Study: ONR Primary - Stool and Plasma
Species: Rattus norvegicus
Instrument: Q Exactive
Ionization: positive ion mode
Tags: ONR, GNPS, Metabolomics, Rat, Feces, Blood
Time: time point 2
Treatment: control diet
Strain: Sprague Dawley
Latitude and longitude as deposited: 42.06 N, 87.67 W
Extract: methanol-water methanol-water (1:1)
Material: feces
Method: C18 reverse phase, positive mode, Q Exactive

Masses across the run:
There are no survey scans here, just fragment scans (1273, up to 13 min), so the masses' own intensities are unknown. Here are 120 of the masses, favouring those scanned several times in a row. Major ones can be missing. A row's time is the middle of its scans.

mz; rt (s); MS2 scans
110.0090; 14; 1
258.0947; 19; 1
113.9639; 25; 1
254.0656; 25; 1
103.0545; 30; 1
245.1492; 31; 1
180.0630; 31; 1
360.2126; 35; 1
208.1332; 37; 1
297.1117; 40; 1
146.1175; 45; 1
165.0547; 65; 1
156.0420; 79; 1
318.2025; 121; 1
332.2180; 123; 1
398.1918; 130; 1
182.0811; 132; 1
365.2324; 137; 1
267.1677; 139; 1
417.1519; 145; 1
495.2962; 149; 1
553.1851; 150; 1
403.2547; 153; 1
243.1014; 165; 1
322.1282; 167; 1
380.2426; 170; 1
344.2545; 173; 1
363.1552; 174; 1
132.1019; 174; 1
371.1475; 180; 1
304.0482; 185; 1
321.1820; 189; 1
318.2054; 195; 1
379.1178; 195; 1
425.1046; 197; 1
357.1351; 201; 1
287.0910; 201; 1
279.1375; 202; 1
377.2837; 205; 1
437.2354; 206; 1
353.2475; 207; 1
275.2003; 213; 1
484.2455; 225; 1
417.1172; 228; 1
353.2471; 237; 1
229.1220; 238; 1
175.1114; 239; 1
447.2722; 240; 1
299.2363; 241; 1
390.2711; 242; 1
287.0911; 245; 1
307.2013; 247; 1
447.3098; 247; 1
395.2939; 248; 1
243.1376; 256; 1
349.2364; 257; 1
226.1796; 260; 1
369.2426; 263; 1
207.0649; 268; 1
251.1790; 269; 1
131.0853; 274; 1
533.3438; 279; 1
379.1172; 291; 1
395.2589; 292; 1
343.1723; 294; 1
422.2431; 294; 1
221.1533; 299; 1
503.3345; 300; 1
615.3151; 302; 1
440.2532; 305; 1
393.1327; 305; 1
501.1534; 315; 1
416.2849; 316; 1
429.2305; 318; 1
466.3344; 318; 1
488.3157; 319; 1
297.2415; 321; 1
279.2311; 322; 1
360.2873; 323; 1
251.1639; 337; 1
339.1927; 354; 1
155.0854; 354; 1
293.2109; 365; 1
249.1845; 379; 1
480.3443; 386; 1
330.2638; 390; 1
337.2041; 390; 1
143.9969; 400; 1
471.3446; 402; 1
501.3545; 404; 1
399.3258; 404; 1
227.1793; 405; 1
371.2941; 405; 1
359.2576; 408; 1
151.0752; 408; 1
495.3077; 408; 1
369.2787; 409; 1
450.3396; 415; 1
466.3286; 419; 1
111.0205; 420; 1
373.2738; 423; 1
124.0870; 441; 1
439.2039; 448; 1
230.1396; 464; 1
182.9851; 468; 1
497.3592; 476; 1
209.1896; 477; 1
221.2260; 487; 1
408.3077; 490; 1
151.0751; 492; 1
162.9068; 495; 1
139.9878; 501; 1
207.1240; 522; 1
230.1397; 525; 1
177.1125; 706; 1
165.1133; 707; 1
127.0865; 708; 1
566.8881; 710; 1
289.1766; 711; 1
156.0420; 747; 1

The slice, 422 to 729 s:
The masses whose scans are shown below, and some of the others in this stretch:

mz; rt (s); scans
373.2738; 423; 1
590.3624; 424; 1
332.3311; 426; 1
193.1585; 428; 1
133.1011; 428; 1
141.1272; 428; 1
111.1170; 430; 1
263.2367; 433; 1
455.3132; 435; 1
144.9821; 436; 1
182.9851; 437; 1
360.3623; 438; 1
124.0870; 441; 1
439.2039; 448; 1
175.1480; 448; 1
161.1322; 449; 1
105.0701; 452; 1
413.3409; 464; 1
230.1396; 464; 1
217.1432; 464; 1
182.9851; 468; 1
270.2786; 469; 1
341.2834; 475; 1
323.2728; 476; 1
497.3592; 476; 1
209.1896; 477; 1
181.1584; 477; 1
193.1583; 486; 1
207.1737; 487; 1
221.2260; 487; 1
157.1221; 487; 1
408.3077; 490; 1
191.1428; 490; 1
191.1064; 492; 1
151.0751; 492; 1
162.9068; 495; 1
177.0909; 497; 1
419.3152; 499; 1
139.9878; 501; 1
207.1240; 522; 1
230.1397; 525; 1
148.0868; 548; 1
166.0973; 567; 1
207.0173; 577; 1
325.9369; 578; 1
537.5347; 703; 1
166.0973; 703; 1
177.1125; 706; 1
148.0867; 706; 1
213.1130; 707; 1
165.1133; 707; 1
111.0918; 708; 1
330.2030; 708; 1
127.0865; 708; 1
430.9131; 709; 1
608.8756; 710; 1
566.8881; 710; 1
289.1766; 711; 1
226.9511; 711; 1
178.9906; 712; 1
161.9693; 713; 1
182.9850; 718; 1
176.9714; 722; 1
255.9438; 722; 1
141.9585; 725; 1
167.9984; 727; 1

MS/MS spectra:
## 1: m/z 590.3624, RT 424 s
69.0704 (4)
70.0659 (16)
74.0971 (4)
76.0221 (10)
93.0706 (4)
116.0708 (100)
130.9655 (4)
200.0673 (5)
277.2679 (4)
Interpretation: Fragments: 116.0708 C5H10NO2+, 70.0659 C4H8N+. Best ion formula, uncertain: C32H52N3O5S+. (p = 0.79)

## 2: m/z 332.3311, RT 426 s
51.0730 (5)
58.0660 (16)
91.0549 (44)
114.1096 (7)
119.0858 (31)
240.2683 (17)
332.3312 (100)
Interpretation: Fragment formulas: 240.2683 C16H34N+, 119.0858 C9H11+, 91.0549 C7H7+, 58.0660 C3H8N+. Best ion formula, uncertain: C23H42N+. (p = 0.79).
Chance of each structure for C23H42N [M]+:
  dodecyl-[(4-ethylphenyl)methyl]-dimethylazanium, CCCCCCCCCCCC[N+](C)(C)Cc1ccc(CC)cc1 27%
  Benzyl-dimethyl-tetradecylammonium, CCCCCCCCCCCCCC[N+](C)(C)Cc1ccccc1 8%
  dodecyl-dimethyl-(1-phenylpropan-2-yl)azanium, CCCCCCCCCCCC[N+](C)(C)C(C)Cc1ccccc1 6%
  something else 59%

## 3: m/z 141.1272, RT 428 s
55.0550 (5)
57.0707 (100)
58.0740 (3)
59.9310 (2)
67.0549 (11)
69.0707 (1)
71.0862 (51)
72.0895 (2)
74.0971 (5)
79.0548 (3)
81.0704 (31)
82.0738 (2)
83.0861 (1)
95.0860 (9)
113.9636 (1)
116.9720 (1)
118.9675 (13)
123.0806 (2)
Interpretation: The ion is C9H17O+. (p = 1.00)

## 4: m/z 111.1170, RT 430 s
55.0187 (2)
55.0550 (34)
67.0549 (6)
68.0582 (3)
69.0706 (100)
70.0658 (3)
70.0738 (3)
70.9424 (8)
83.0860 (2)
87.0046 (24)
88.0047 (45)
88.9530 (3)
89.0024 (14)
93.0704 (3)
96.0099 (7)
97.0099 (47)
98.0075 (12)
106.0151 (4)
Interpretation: Mass differences fit C3H6 to 69.0706, C4H8 to 55.0550. Fragment formulas: 69.0706 C5H9+, 67.0549 C5H7+, 55.0550 C4H7+. The ion is C8H15+.

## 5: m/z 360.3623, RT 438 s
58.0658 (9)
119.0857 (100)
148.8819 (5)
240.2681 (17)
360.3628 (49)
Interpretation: Fragment formulas: 240.2681 C16H34N+, 119.0857 C9H11+, 58.0658 C3H8N+. [M]+ of C25H46N; a weak lead is (4-ethylphenyl)methyl-dimethyl-tetradecylazanium, CCCCCCCCCCCCCC[N+](C)(C)Cc1ccc(CC)cc1 or something close to it. (p = 0.61)

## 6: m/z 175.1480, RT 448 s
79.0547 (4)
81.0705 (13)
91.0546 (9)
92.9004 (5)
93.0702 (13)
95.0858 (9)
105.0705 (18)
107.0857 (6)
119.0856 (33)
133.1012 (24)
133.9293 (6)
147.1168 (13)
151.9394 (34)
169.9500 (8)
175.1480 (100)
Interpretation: Mass differences fit C2H4 to 147.1168, C3H6 to 133.1012, C4H8 to 119.0856, C5H8 to 107.0857. Fragments: 147.1168 C11H15+, 133.1012 C10H13+, 119.0856 C9H11+, 105.0705 C8H9+. The ion is C13H19+. (p = 1.00)

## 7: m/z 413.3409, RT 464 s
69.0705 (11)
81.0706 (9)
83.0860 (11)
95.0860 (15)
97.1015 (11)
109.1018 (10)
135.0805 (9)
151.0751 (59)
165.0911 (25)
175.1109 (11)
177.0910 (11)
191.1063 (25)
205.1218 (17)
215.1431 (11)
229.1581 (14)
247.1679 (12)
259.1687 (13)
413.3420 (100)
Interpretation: Likely formula C28H44O2 ([M+H]+, ion C28H45O2+). (p = 0.70).
Chance of each structure for C28H44O2 [M+H]+:
  CC(C)=CCCC(C)CCCC(C)=CCCC1(C)CCc2cc(O)c(C)c(C)c2O1 29%
  CC=C(CCC(C)C1CCC2C3CCC4=C(O)C(=O)CC4(C)C3CCC12C)C(C)C 13%
  CC(=CCCC1(C)CCc2c(C)c(O)cc(C)c2O1)CCC=C(C)CCCC(C)C 13%
  C=CC(C(C)CCC=C(C)CCCC(C)C)C1(C)CCc2c(C)c(O)cc(C)c2O1 3%
  something else 42%

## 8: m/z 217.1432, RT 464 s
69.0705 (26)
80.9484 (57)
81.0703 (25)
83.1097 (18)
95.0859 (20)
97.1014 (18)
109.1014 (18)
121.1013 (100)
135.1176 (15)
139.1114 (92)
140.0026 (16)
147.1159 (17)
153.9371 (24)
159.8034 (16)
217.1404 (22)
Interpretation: Peaks explained: 139.1114 C9H15O+, 121.1013 C9H13+, 109.1014 C8H13+, 95.0859 C7H11+, 81.0703 C6H9+, 69.0705 C5H9+. Likely formula C11H20O4 ([M+H]+, ion C11H21O4+). (p = 0.86).
Chance of each structure for C11H20O4 [M+H]+:
  10-Methoxy-10-oxodecanoic acid, COC(=O)CCCCCCCCC(=O)O 14%
  something else 86%

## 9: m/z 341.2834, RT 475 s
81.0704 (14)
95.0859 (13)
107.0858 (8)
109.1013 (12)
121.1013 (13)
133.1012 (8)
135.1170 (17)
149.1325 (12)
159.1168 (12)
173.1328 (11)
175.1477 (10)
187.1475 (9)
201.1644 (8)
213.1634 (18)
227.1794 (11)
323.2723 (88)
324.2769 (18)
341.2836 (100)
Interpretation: Fragment formulas: 213.1634 C16H21+, 135.1170 C10H15+. The ion is C24H37O+. (p = 1.00).
Chance of each structure:
  CC(CCC=O)C1CCC2C3CCC4CC(O)CCC4(C)C3=CCC12C as [M+H-H2O]+ 4%
  CC(=O)CCCC1CCC2C3CC=C4CC(O)CCC4(C)C3CCC12C as [M+H-H2O]+ 3%
  Lithocholic acid, CC(CCC(=O)O)C1CCC2C3CCC4CC(O)CCC4(C)C3CCC12C as [M+H-2H2O]+ 3%
  something else 90%

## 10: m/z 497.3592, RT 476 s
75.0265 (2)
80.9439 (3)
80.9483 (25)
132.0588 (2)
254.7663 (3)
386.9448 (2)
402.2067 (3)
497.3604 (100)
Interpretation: The ion is C30H50NaO4+. This ion alone may not settle the call.

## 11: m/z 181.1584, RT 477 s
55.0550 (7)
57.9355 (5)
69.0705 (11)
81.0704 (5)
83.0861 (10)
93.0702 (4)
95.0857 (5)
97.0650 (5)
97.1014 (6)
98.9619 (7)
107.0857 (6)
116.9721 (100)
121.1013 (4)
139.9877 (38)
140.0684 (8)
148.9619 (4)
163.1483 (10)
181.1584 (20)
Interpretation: Assigned ions: 163.1483 C12H19+, 83.0861 C6H11+, 69.0705 C5H9+, 55.0550 C4H7+. The ion is C12H21O+. Some main peaks are unassigned, so the spectrum may be mixed.

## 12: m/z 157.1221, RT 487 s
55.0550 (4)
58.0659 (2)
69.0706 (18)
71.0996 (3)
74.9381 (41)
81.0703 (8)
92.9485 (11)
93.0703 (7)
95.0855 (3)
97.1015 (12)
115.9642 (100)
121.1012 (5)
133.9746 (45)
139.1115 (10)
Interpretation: Mass differences fit H2O to 139.1115, C2H4O2 to 97.1015. The ion is C9H17O2+. A better scan would help confirm this. Some main peaks are unassigned, so the spectrum may be mixed.

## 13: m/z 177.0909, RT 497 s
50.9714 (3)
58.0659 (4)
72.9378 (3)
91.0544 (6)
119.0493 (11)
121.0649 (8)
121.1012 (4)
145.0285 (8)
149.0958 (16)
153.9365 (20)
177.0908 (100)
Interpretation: Mass differences fit CO to 149.0958. Fragment formulas: 149.0958 C10H13O+, 119.0493 C8H7O+. The ion is C11H13O2+. (p = 0.99).
Chance of each structure for C11H12O2 [M+H]+:
  Allyl phenylacetate, C=CCOC(=O)Cc1ccccc1 21%
  3-(4-methoxyphenyl)-2-methylprop-2-enal, COc1ccc(C=C(C)C=O)cc1 8%
  something else 71%

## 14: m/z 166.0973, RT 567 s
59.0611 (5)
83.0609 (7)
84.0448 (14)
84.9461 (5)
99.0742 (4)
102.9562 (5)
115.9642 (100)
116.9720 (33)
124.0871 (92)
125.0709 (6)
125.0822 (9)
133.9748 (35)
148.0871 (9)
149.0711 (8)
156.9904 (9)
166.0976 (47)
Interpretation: Mass differences fit C2H2O to 124.0871. The ion is C8H12N3O+. A better scan would help confirm this. Some main peaks are unassigned, so the spectrum may be mixed.

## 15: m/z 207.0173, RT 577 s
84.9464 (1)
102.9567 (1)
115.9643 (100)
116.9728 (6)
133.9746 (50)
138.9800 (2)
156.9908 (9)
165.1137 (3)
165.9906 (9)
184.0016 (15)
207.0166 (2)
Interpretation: Likely inorganic or metal-containing ion. A better scan would help confirm this. (p = 0.78)

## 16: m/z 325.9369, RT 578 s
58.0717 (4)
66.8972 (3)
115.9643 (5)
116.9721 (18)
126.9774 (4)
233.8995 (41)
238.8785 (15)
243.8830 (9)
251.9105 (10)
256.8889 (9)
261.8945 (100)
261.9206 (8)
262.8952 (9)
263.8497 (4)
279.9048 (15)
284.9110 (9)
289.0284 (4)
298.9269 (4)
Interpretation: Likely inorganic or metal-containing ion. (p = 0.80)

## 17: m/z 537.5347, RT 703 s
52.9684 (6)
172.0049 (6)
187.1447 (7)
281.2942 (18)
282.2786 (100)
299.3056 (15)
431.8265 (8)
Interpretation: Peaks explained: 299.3056 C18H39N2O+, 282.2786 C18H36NO+, 187.1447 C9H19N2O2+. [M+H]+ of C34H68N2O2; probably N-[2-(hexadecanoylamino)ethyl]hexadecanamide, CCCCCCCCCCCCCCCC(=O)NCCNC(=O)CCCCCCCCCCCCCCC or a near isomer. (p = 0.72) Likely class: Fatty Acyls.

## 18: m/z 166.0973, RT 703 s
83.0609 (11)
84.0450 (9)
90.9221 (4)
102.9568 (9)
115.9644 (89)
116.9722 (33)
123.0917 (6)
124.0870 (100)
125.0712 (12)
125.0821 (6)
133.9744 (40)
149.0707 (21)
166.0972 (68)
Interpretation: Mass differences fit NH3 to 149.0707, C2H2O to 124.0870. The ion is C8H12N3O+. A better scan would help confirm this.

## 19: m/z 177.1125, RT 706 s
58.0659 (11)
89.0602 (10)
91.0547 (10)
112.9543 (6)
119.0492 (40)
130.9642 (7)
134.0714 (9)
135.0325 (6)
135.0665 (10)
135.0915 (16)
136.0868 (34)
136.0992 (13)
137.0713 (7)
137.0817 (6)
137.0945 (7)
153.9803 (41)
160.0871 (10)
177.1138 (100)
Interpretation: Mass differences fit NH3 to 160.0871, C3H6 to 135.0665. Assigned product ions: 136.0868 C7H10N3+, 135.0915 C8H11N2+, 91.0547 C7H7+, 58.0659 C3H8N+. Best ion formula, uncertain: C9H13N4+. (p = 0.75)

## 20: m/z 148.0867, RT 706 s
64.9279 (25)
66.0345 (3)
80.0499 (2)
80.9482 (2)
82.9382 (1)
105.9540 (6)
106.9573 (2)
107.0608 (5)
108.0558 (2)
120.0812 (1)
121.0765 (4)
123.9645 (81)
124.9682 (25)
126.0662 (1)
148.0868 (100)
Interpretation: Assigned ions: 121.0765 C7H9N2+, 107.0608 C6H7N2+. Best ion formula, uncertain: C8H10N3+. Some main peaks are unassigned, so the spectrum may be mixed.

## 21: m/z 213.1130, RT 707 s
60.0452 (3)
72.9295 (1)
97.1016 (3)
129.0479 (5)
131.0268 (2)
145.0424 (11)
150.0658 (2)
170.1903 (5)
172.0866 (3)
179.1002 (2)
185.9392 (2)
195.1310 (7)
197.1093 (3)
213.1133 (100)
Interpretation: Best ion formula, uncertain: C12H13N4+. This ion alone may not settle the call.

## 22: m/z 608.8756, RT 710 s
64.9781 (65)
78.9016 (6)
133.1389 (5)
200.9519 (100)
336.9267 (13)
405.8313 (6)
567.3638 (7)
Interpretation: Likely inorganic or metal-containing ion. (p = 0.80)

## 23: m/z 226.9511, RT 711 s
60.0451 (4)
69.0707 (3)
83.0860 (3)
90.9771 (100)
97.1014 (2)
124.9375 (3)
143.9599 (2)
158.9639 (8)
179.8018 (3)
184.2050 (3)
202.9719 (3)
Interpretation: Likely salt cluster ion. (p = 0.97)

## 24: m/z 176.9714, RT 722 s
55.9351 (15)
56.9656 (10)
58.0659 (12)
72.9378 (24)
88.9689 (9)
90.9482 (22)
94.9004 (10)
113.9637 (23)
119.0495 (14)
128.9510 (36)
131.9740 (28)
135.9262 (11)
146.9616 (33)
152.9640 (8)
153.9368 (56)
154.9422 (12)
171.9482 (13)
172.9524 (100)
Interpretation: Likely inorganic or metal-containing ion. (p = 0.80)

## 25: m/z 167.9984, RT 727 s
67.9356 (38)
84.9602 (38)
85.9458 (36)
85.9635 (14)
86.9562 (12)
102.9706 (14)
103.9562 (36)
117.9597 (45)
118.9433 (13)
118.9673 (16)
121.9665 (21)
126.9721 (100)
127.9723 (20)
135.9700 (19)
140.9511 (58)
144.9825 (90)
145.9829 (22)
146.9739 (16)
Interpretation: Likely inorganic or metal-containing ion. (p = 0.80)

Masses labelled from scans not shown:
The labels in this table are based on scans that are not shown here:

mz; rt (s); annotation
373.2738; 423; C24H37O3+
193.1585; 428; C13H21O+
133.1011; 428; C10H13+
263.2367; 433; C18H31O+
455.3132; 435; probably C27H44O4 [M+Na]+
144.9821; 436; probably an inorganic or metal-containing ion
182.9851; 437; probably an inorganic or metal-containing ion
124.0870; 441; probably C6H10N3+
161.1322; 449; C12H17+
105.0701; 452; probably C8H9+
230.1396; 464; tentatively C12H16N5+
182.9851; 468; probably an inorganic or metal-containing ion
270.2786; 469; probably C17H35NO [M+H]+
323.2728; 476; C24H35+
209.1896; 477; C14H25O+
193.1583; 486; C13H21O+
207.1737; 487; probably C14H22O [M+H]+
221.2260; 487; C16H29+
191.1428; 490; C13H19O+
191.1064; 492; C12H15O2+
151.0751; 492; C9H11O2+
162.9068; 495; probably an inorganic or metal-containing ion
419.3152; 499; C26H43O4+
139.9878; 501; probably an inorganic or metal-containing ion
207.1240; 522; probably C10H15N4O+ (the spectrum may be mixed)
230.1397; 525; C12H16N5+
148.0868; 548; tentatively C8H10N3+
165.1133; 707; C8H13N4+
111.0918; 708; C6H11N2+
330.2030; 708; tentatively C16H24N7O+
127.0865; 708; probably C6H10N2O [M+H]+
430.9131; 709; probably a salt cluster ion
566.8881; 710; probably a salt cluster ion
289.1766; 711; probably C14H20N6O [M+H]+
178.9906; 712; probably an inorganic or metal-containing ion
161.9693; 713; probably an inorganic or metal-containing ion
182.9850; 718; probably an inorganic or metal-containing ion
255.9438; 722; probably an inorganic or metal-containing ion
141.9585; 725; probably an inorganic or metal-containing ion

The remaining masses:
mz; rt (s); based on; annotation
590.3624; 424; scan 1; tentatively C32H52N3O5S+
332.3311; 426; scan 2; tentatively C23H42N+
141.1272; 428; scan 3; C9H17O+
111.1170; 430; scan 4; probably C8H15+
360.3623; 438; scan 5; tentatively (4-ethylphenyl)methyl-dimethyl-tetradecylazanium or an isomer, C25H46N [M]+, usually a lab contaminant
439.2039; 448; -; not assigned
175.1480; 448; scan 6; C13H19+
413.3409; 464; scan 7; probably C28H44O2 [M+H]+
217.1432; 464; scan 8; probably C11H20O4 [M+H]+
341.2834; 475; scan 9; C24H37O+
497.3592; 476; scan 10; probably C30H50NaO4+
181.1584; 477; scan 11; probably C12H21O+ (the spectrum may be mixed)
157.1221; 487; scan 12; probably C9H17O2+ (the spectrum may be mixed)
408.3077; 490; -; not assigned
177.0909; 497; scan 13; C11H13O2+
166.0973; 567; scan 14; probably C8H12N3O+ (the spectrum may be mixed)
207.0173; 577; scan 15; probably an inorganic or metal-containing ion
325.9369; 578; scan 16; probably an inorganic or metal-containing ion
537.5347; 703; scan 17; likely N-[2-(hexadecanoylamino)ethyl]hexadecanamide or an isomer, C34H68N2O2 [M+H]+, usually a lab contaminant
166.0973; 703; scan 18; probably C8H12N3O+
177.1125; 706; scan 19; tentatively C9H13N4+
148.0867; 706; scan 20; tentatively C8H10N3+ (the spectrum may be mixed)
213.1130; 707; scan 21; tentatively C12H13N4+
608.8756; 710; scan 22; probably an inorganic or metal-containing ion
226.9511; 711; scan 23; probably a salt cluster ion
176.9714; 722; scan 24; probably an inorganic or metal-containing ion
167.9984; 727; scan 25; probably an inorganic or metal-containing ion